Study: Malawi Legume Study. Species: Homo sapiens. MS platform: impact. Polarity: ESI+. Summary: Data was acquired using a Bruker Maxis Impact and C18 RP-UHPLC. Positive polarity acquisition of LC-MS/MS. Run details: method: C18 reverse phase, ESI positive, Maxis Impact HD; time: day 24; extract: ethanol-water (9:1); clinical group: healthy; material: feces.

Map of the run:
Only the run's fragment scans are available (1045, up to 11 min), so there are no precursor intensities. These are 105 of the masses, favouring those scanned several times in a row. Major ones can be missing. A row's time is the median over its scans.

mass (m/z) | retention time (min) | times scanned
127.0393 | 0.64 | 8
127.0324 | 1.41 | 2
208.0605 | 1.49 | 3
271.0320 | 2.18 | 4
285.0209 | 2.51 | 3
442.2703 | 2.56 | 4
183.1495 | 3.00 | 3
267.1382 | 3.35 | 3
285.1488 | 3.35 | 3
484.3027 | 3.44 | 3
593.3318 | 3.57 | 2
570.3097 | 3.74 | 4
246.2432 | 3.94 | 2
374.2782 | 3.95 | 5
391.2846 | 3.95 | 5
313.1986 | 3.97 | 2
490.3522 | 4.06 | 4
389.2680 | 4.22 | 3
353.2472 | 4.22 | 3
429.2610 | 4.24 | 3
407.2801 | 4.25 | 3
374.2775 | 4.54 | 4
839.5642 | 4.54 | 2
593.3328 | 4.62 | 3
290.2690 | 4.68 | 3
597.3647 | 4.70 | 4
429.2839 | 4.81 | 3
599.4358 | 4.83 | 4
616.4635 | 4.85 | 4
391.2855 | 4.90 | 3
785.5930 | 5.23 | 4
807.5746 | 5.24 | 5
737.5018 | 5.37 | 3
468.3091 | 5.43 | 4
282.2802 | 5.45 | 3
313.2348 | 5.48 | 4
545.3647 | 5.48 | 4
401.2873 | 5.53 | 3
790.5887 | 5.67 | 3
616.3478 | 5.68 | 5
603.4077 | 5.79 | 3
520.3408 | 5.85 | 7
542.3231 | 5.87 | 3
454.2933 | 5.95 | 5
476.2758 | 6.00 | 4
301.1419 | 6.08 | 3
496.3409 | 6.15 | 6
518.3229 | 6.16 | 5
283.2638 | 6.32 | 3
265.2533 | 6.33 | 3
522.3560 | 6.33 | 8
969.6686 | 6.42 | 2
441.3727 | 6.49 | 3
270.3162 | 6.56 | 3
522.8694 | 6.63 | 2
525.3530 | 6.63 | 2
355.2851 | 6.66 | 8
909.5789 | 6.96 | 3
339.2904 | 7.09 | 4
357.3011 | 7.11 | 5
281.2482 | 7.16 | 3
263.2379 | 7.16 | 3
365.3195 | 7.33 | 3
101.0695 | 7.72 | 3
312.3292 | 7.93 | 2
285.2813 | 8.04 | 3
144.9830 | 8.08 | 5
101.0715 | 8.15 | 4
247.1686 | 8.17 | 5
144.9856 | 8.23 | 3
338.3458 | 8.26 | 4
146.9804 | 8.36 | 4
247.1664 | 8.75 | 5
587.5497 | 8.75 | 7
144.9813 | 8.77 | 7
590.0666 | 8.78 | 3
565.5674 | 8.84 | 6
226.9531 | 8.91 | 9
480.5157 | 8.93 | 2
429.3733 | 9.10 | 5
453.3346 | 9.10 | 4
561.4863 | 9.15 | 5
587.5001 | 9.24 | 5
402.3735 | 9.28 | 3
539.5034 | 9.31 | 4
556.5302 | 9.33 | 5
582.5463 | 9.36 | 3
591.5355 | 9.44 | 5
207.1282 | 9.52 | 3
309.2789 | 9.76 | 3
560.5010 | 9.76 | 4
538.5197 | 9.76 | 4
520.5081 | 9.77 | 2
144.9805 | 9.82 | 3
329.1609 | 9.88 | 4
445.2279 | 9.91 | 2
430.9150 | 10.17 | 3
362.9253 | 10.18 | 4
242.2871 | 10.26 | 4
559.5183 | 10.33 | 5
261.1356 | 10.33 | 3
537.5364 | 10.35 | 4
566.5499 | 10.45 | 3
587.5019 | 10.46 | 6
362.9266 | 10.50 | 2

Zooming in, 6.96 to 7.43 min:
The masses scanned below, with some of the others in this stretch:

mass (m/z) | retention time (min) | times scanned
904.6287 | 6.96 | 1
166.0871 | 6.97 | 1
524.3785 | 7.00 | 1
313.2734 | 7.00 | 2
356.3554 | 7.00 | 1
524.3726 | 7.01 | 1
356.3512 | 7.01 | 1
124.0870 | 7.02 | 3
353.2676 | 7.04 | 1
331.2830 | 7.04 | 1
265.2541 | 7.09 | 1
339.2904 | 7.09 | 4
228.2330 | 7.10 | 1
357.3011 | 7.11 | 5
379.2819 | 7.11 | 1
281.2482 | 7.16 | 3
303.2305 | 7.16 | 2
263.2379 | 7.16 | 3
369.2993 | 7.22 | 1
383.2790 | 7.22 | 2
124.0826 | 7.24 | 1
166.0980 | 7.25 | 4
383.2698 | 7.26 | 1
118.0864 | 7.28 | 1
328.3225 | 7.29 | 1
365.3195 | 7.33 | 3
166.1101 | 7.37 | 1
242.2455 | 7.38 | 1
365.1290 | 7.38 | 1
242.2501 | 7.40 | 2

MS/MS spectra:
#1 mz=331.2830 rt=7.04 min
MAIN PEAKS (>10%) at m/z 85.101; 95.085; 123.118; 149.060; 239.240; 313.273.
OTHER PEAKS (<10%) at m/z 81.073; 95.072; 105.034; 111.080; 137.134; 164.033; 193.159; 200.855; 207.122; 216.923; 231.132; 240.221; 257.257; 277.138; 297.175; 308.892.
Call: Tentative composition C19H39O4+.

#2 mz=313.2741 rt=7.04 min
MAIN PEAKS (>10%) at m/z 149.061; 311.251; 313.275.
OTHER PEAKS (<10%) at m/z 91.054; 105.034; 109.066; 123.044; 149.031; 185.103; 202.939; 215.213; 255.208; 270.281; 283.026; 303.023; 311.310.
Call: Ion formula C19H37O3+; adduct and structure open. This scan alone may not settle the call. Much of the strong signal is not assigned to this ion.

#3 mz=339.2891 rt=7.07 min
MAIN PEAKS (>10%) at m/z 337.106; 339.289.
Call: Ion formula C21H39O3+; adduct and structure open. This scan alone may not settle the call. Much of the strong signal is not assigned to this ion.

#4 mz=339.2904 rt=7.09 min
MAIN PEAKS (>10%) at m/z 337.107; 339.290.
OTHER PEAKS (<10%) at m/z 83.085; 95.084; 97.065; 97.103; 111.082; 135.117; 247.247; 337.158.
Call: Ion formula C21H39O3+; adduct and structure open. This scan alone may not settle the call. Much of the strong signal is not assigned to this ion.

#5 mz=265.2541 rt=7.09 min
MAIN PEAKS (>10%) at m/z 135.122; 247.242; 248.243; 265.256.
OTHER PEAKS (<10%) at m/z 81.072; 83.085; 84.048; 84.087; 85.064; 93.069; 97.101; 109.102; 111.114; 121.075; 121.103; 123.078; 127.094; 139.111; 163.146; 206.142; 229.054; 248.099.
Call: Fragments with one fitting formula: 109.102 C8H13+, 97.101 C7H13+.

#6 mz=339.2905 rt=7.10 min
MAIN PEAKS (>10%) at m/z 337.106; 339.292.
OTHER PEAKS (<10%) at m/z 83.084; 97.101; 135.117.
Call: Ion formula C21H39O3+; adduct and structure open. This scan alone may not settle the call. Much of the strong signal is not assigned to this ion.

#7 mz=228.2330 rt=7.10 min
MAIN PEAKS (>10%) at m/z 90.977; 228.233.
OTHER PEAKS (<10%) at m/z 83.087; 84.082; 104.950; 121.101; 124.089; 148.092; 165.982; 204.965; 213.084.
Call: Tentative composition C14H30NO+. This scan alone may not settle the call.

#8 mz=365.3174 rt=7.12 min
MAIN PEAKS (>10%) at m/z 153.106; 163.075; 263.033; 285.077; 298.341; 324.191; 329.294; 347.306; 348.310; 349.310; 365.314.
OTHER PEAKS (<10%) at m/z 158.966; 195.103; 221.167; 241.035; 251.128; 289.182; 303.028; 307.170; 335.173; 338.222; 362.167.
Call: Tentative composition C22H41N2O2+.

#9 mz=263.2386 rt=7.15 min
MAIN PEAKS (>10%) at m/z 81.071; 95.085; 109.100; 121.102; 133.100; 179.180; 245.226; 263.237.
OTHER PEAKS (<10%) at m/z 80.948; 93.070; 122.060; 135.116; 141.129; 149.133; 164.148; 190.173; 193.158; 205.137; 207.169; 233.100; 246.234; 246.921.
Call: Tentative composition C18H31O+.
Fragment ions: 81.071 C6H9+ (loss of C12H22O); 93.070 C7H9+ (loss of C11H22O); 95.085 C7H11+ (loss of C11H20O); 109.100 C8H13+ (loss of C10H18O); 121.102 C9H13+ (loss of C9H18O); 141.129 C9H17O+ (loss of C9H14); 149.133 C11H17+ (loss of C7H14O); 179.180 C13H23+ (loss of C5H8O); 190.173 C14H22+•; 193.158 C13H21O+ (loss of C5H10); 245.226 C18H29+ (loss of H2O); 246.234 C18H30+•; 263.237 C18H31O+ precursor

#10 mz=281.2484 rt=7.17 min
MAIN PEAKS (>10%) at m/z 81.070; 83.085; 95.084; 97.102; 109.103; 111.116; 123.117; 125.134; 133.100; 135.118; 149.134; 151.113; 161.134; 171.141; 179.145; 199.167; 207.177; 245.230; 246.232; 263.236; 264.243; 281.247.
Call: Likely formula C18H32O2 ([M+H]+, ion C18H33O2+). Class: Fatty Acyls.
Fragment ions: 81.070 C6H9+; 83.085 C6H11+ (loss of C12H22O2); 97.102 C7H13+ (loss of C11H20O2); 111.116 C8H15+ (loss of C10H18O2); 123.117 C9H15+ (loss of C9H18O2); 125.134 C9H17+ (loss of C9H16O2); 133.100 C10H13+; 151.113 C10H15O+ (loss of C8H18O); 179.145 C12H19O+ (loss of C6H14O); 263.236 C18H31O+ (loss of H2O); 281.247 C18H33O2+ precursor

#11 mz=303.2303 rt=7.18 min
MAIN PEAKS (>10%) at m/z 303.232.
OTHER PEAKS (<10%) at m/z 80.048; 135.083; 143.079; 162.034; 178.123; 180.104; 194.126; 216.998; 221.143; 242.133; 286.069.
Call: Comes out with scan 10, and the two masses fit one molecule, C18H32O2, as [M+H]+ there and [M+Na]+ here. Without that clue: Tentative composition C20H31O2+. This scan alone may not settle the call.

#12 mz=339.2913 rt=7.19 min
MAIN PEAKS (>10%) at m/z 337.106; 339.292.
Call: Tentative composition C21H39O3+. This scan alone may not settle the call. Much of the strong signal is not assigned to this ion.

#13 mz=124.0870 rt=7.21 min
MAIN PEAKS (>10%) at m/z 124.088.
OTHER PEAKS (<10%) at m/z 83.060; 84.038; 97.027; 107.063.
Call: Ion formula C6H10N3+; adduct and structure open.

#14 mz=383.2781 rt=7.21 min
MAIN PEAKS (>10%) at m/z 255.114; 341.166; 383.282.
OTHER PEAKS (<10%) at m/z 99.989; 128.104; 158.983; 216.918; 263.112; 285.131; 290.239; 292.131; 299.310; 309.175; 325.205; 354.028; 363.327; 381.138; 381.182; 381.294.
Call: Tentative composition C22H39O5+. This scan alone may not settle the call.

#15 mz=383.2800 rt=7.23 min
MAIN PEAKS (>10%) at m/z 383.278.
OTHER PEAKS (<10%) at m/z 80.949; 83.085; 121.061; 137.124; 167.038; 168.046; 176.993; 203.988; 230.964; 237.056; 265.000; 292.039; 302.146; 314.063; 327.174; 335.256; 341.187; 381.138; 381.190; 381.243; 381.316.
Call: Tentative composition C22H39O5+. This scan alone may not settle the call.

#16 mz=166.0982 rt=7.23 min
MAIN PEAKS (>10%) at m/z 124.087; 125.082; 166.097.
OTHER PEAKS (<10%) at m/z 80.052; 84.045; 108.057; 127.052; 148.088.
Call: Likely formula C8H11N3O ([M+H]+, ion C8H12N3O+).
Fragment ions: 84.045 C4H6NO+ (loss of C4H6N2); 124.087 C6H10N3+ (loss of C2H2O); 148.088 C8H10N3+ (loss of H2O); 166.097 C8H12N3O+ precursor
Possible structures for C8H11N3O [M+H]+ (probability): 0.09 N-(2,5-dimethylpyrimidin-4-yl)acetamide, CC(=O)Nc1nc(C)ncc1C (in silico); 0.04 CC(=O)Nc1cnc(C)nc1C (in silico); 0.04 CC(=O)Nc1nc(C)cnc1C (in silico); 0.83 none of these

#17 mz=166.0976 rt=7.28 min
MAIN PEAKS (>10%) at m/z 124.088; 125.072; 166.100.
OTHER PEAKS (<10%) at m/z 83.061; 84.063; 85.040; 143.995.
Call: Losses from the precursor: C2H2O to 124.088. Tentative formulas, best first: C8H12N3O+ 0.71. Top candidate: [M+H]+ of C8H11N3O. If C8H12N3O+: fragments: 125.072 C6H9N2O+, 124.088 C6H10N3+, 83.061 C4H7N2+.

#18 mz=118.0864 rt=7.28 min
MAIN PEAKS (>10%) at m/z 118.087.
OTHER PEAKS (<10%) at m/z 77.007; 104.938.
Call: Tentative composition C5H12NO2+. May be an in-source fragment.

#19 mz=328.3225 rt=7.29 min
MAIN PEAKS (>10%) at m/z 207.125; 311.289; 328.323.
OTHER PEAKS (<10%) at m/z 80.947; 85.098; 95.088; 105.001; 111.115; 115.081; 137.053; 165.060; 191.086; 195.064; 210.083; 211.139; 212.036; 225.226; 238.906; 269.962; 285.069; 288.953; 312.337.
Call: Ion formula C20H42NO2+; adduct and structure open. This scan alone may not settle the call.

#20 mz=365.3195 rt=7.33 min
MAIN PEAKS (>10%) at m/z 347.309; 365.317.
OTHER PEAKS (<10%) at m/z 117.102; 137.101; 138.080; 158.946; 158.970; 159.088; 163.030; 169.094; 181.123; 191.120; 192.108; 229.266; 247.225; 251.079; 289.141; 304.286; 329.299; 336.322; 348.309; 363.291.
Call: Losses from the precursor: H2O to 347.309, 2 H2O to 329.299. Fragments with one fitting formula: 117.102 C5H13N2O+.

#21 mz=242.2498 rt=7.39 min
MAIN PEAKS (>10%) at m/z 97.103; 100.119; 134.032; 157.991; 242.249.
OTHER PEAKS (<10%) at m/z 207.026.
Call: Tentative composition C15H32NO+. This scan alone may not settle the call.

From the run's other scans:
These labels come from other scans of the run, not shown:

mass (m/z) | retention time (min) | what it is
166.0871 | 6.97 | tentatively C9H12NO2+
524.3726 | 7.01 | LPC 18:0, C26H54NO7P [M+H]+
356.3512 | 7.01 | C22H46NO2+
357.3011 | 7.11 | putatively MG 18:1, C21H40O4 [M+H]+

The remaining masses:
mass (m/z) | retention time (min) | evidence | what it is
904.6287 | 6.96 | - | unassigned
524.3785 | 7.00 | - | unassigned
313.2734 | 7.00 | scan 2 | probably C19H37O3+ (the spectrum may be mixed)
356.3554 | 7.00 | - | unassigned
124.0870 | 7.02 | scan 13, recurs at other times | probably C6H10N3+ (perhaps background, or a peak's tail)
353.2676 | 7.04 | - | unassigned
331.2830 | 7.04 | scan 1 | tentatively C19H39O4+
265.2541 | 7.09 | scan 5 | unassigned
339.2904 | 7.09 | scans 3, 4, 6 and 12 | probably C21H39O3+ (the spectrum may be mixed)
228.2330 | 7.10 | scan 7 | tentatively C14H30NO+
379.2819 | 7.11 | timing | probably [M+Na]+ of the molecule that gives 357.3011 (putatively MG 18:1)
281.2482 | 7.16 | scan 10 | probably C18H32O2 [M+H]+
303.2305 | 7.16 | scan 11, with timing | tentatively C20H31O2+, though it may just be [M+Na]+ of the molecule that gives 281.2482 (C18H32O2)
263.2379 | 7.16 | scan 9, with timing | probably [M+H-H2O]+ of the molecule that gives 281.2482 (C18H32O2)
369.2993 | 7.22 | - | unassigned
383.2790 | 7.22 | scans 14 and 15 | tentatively C22H39O5+
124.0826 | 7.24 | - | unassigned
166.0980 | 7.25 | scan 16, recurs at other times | probably C8H11N3O [M+H]+ (perhaps background, or a peak's tail)
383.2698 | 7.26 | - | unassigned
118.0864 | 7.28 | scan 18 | tentatively C5H12NO2+
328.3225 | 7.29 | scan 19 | probably C20H42NO2+
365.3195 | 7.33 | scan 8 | tentatively C22H41N2O2+
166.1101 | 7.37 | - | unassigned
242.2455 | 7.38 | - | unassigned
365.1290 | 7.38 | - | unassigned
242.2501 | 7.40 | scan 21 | tentatively C15H32NO+

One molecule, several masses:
- At 7.11 min, 2 masses probably come from one molecule, putatively MG 18:1 (C21H40O4): 357.3011 [M+H]+ and 379.2819 [M+Na]+.
- At 7.16 min, 2 masses probably come from one molecule, C18H32O2: 281.2482 [M+H]+ and 263.2379 [M+H-H2O]+.